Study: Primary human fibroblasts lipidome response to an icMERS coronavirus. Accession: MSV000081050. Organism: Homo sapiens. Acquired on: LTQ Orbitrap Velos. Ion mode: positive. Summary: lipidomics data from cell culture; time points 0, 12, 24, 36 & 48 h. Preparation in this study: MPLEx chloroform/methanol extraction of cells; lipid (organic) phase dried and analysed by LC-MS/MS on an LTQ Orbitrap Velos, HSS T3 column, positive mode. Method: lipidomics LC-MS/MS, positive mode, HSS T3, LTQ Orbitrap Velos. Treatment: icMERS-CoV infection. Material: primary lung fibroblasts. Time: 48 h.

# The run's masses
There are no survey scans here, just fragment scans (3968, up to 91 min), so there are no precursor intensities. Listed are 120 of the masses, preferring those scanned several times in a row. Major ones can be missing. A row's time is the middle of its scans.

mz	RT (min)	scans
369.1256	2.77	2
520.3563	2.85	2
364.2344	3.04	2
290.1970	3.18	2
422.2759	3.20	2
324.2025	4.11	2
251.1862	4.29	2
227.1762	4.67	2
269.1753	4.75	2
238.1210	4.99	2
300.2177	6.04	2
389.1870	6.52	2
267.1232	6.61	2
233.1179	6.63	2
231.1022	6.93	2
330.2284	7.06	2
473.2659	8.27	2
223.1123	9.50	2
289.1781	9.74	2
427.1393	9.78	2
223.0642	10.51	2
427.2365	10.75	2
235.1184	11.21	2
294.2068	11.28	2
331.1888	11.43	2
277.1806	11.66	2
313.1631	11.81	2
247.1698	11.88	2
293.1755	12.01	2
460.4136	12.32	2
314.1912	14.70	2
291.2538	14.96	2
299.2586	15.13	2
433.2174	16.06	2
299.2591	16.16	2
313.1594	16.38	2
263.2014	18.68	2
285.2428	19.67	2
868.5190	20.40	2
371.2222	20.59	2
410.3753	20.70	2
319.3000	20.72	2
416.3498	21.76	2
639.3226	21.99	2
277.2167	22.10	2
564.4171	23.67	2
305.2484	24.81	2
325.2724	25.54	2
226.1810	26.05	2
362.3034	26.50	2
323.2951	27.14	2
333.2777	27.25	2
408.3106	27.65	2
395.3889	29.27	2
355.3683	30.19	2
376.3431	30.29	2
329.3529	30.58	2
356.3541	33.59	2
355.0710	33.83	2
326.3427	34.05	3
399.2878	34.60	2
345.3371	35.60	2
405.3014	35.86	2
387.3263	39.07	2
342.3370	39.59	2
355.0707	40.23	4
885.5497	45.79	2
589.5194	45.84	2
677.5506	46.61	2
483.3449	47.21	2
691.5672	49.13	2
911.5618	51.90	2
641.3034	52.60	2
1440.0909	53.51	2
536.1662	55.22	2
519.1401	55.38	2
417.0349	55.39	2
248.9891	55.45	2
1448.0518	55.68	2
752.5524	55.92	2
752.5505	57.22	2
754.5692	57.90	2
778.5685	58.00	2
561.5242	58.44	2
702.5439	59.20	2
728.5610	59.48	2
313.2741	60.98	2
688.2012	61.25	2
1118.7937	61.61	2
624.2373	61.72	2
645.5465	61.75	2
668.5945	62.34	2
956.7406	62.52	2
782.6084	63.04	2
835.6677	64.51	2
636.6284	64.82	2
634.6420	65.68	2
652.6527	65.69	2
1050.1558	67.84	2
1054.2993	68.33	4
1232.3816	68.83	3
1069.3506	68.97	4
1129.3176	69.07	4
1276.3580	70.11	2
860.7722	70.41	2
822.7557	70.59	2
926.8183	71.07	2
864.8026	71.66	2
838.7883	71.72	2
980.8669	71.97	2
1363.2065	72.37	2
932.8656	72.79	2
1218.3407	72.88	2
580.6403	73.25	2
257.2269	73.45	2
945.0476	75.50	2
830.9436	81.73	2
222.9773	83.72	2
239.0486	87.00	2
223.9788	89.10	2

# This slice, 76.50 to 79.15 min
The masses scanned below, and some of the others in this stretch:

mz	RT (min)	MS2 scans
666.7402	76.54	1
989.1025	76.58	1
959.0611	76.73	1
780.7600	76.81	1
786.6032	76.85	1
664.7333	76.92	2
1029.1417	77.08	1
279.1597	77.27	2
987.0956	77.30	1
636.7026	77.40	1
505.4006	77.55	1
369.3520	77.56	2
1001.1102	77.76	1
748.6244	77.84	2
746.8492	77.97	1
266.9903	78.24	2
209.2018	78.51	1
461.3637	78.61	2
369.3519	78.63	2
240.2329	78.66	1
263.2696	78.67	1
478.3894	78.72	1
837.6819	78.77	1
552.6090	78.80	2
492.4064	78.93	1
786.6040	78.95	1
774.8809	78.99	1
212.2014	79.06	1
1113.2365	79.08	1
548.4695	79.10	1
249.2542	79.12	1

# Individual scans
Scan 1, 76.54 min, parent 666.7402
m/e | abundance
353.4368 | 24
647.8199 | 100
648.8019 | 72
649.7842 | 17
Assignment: Likely inorganic or metal-containing ion.

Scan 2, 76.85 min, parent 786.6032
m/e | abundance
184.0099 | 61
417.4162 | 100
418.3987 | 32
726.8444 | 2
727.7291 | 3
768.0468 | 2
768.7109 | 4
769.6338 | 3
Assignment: Ion formula probably C44H85NO8P+. Much of the strong signal is not assigned to this ion.

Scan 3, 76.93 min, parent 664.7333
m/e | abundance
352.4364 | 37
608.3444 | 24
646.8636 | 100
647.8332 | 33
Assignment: Likely inorganic or metal-containing ion.

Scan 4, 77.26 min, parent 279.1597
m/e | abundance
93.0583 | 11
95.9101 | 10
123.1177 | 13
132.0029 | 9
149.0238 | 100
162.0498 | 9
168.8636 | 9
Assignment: C16H23O4+; most likely C16H22O4 as [M+H]+. No structure assigned.
Annotated peaks: 123.1177: C9H15+ | 149.0238: C8H5O3+

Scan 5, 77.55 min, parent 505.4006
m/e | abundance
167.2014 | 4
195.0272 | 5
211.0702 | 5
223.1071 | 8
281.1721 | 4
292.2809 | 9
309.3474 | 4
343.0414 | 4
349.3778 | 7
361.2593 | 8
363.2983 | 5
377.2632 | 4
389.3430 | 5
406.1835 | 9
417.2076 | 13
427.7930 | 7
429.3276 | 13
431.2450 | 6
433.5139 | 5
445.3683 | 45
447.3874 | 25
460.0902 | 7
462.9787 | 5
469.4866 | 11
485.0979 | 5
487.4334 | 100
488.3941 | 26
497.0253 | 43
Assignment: Ion formula probably C30H53N2O4+. A better scan would help confirm this. Much of the strong signal is not assigned to this ion.

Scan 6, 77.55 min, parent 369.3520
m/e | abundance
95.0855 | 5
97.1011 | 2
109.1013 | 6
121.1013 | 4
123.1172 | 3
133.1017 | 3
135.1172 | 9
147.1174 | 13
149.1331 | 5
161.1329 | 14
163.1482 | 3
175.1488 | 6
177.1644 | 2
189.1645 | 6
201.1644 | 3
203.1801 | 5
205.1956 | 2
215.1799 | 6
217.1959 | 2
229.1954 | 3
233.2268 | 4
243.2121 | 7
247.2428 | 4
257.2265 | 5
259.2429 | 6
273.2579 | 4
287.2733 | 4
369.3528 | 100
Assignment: The ion is C27H45+.
Annotated peaks: 95.0855: C7H11+ | 97.1011: C7H13+ | 109.1013: C8H13+ | 121.1013: C9H13+ | 123.1172: C9H15+ | 133.1017: C10H13+ | 135.1172: C10H15+ | 147.1174: C11H15+ | 149.1331: C11H17+ | 161.1329: C12H17+ | 163.1482: C12H19+ | 175.1488: C13H19+ | 177.1644: C13H21+ | 189.1645: C14H21+ | 201.1644: C15H21+ | 203.1801: C15H23+ | 205.1956: C15H25+ | 215.1799: C16H23+ | 217.1959: C16H25+ | 229.1954: C17H25+ | 233.2268: C17H29+ | 243.2121: C18H27+ | 247.2428: C18H31+ | 257.2265: C19H29+ | 259.2429: C19H31+ | 273.2579: C20H33+ loss of C7H12 | 287.2733: C21H35+ loss of C6H10 | 369.3528: C27H45+ precursor

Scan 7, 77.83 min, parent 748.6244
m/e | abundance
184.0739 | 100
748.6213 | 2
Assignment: [M+H]+ of PC O-34:0, C42H86NO7P.
Annotated peaks: 184.0739: C5H15NO4P+ | 748.6213: C42H87NO7P+ precursor

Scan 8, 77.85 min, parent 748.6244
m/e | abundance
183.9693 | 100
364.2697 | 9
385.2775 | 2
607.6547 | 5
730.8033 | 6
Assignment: The ion is C42H87NO7P+. A better scan would help confirm this.

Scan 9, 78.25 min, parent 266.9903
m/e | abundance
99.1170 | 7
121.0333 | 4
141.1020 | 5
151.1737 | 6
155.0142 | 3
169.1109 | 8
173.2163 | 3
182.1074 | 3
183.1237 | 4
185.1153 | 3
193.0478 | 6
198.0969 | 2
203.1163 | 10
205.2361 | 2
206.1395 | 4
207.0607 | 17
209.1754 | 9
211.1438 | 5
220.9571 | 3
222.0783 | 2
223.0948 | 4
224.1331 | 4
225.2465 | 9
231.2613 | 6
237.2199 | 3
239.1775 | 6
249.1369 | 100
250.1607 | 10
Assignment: Likely inorganic or metal-containing ion. A better scan would help confirm this.

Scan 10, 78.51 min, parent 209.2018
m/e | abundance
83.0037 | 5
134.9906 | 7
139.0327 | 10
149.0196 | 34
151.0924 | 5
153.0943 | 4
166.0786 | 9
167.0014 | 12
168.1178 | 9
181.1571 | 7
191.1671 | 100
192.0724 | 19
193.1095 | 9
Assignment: C13H25N2+; most likely C13H24N2 as [M+H]+. No structure assigned. A better scan would help confirm this.
Annotated peaks: 191.1671: C13H21N+•

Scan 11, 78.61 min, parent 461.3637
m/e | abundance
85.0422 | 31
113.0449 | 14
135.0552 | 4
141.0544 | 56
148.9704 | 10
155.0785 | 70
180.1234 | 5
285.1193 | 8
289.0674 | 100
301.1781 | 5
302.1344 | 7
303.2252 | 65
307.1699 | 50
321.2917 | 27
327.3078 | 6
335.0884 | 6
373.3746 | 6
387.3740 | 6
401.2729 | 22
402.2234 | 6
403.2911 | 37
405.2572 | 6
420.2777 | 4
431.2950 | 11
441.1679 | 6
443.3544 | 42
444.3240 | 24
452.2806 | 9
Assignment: Ion formula probably C29H49O4+. Much of the strong signal is not assigned to this ion.

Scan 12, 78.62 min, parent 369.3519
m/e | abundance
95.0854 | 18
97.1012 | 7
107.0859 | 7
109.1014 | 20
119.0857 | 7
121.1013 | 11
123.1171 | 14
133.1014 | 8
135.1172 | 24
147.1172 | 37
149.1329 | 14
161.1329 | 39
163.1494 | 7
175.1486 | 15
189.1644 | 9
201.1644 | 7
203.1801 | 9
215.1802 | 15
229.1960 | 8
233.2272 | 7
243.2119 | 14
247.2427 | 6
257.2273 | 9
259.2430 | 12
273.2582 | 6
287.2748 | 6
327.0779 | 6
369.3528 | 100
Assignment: The ion is C27H45+. Likely class: Steroids and steroid derivatives.
Annotated peaks: 95.0854: C7H11+ | 97.1012: C7H13+ | 107.0859: C8H11+ | 109.1014: C8H13+ | 119.0857: C9H11+ | 121.1013: C9H13+ | 123.1171: C9H15+ | 133.1014: C10H13+ | 135.1172: C10H15+ | 147.1172: C11H15+ | 149.1329: C11H17+ | 161.1329: C12H17+ | 163.1494: C12H19+ | 175.1486: C13H19+ | 189.1644: C14H21+ | 201.1644: C15H21+ | 203.1801: C15H23+ | 215.1802: C16H23+ | 229.1960: C17H25+ | 233.2272: C17H29+ | 243.2119: C18H27+ | 247.2427: C18H31+ | 257.2273: C19H29+ | 259.2430: C19H31+ | 273.2582: C20H33+ loss of C7H12 | 287.2748: C21H35+ loss of C6H10 | 369.3528: C27H45+ precursor

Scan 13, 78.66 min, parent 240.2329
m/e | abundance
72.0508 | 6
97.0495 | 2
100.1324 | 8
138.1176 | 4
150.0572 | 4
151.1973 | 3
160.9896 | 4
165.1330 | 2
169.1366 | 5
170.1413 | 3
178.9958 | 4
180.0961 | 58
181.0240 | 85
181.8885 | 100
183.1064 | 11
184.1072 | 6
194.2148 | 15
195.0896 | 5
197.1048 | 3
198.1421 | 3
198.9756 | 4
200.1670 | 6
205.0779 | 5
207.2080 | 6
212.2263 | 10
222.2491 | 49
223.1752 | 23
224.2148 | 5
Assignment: Ion formula probably C15H30NO+. A better scan would help confirm this. Much of the strong signal is not assigned to this ion.

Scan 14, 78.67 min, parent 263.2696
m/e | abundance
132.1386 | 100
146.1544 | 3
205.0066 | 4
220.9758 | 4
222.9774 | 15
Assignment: Ion formula probably C14H35N2O2+.
Annotated peaks: 132.1386: C7H18NO+

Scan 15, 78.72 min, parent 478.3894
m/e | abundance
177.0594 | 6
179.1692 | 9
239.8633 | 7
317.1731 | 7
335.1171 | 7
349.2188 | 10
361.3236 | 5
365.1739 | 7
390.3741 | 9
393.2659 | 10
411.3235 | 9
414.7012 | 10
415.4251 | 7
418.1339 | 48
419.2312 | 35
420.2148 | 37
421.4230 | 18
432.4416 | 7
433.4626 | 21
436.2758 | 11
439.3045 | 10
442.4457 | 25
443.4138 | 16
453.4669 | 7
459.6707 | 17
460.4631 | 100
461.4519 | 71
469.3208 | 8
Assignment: Ion formula probably C29H52NO4+. A better scan would help confirm this. Much of the strong signal is not assigned to this ion.

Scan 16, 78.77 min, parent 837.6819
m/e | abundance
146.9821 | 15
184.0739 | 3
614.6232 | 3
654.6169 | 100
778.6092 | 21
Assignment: Likely the lipid SM 42:1;O2 (C47H95N2O6P, [M+Na]+).
Annotated peaks: 146.9821: C2H5NaO4P+ | 778.6092: C44H86NNaO6P+ loss of C3H9N

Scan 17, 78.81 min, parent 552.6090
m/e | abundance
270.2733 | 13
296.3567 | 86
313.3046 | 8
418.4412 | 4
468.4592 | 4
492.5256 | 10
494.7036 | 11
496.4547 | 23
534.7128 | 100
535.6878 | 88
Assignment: Likely inorganic or metal-containing ion.

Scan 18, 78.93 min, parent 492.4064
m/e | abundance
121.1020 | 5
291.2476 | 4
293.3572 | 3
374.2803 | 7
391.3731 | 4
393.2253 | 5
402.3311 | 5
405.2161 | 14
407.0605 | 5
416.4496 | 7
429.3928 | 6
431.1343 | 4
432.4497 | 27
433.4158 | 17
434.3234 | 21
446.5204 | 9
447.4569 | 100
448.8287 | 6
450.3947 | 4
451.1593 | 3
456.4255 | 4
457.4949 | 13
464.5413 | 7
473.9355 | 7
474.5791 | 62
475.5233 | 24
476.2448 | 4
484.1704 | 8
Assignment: Ion formula probably C30H54NO4+. Much of the strong signal is not assigned to this ion.

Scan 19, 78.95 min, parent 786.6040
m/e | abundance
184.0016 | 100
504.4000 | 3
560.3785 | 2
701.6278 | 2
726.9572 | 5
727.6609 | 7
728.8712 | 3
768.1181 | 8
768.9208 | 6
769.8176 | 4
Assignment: Ion formula probably C44H85NO8P+.
Annotated peaks: 184.0016: C3H7NO6P+

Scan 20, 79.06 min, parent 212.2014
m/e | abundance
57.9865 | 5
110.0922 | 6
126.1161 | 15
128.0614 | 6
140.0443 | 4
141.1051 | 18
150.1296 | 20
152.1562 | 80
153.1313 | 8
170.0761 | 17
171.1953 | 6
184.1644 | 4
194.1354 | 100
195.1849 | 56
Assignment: Ion formula probably C13H26NO+. Much of the strong signal is not assigned to this ion.

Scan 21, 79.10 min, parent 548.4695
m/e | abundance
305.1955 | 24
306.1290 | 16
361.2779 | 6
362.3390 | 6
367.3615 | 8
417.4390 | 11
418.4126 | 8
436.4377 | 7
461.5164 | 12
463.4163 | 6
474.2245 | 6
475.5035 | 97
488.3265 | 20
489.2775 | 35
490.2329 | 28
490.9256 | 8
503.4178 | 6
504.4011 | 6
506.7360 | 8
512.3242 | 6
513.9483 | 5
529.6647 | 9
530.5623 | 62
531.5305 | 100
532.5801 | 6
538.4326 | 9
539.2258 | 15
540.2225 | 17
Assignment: Ion formula probably C34H62NO4+. A better scan would help confirm this. Much of the strong signal is not assigned to this ion.

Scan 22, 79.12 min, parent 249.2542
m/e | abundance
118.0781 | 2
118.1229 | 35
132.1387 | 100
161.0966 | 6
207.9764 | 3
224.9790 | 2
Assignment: Fragments with one fitting formula: 132.1387 C7H18NO+, 118.1229 C6H16NO+.

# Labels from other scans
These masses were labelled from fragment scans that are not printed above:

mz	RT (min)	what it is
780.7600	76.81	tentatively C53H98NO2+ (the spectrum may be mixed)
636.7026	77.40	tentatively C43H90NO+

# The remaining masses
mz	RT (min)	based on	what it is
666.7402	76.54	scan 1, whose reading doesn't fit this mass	unknown
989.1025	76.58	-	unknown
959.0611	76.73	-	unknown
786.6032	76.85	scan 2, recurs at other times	tentatively C44H85NO8P+ (the spectrum may be mixed) (perhaps background, or a peak's tail)
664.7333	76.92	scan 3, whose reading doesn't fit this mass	unknown
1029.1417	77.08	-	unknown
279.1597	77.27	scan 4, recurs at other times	probably C16H22O4 [M+H]+ (perhaps background, or a peak's tail)
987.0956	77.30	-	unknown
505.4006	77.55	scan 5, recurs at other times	tentatively C30H53N2O4+ (the spectrum may be mixed) (perhaps background, or a peak's tail)
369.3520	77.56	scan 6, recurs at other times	C27H45+ (perhaps background, or a peak's tail)
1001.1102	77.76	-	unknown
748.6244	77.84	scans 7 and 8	PC O-34:0, C42H86NO7P [M+H]+
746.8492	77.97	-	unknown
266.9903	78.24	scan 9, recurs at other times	probably an inorganic or metal-containing ion (perhaps background, or a peak's tail)
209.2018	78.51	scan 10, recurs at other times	probably C13H24N2 [M+H]+ (perhaps background, or a peak's tail)
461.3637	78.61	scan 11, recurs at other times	tentatively C29H49O4+ (the spectrum may be mixed) (perhaps background, or a peak's tail)
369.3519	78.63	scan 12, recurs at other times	C27H45+ (perhaps background, or a peak's tail)
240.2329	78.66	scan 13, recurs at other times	tentatively C15H30NO+ (the spectrum may be mixed) (perhaps background, or a peak's tail)
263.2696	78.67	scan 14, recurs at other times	tentatively C14H35N2O2+ (perhaps background, or a peak's tail)
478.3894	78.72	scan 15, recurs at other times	tentatively C29H52NO4+ (the spectrum may be mixed) (perhaps background, or a peak's tail)
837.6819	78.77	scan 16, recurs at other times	likely SM 42:1;O2, C47H95N2O6P [M+Na]+ (perhaps background, or a peak's tail)
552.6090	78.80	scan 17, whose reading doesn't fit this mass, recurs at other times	unknown (perhaps background, or a peak's tail)
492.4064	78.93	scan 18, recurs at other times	tentatively C30H54NO4+ (the spectrum may be mixed) (perhaps background, or a peak's tail)
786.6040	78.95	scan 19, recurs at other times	tentatively C44H85NO8P+ (perhaps background, or a peak's tail)
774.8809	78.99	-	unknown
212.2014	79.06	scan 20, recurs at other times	tentatively C13H26NO+ (the spectrum may be mixed) (perhaps background, or a peak's tail)
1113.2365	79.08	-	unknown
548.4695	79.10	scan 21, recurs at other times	tentatively C34H62NO4+ (the spectrum may be mixed) (perhaps background, or a peak's tail)
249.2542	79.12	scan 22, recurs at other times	unknown (perhaps background, or a peak's tail)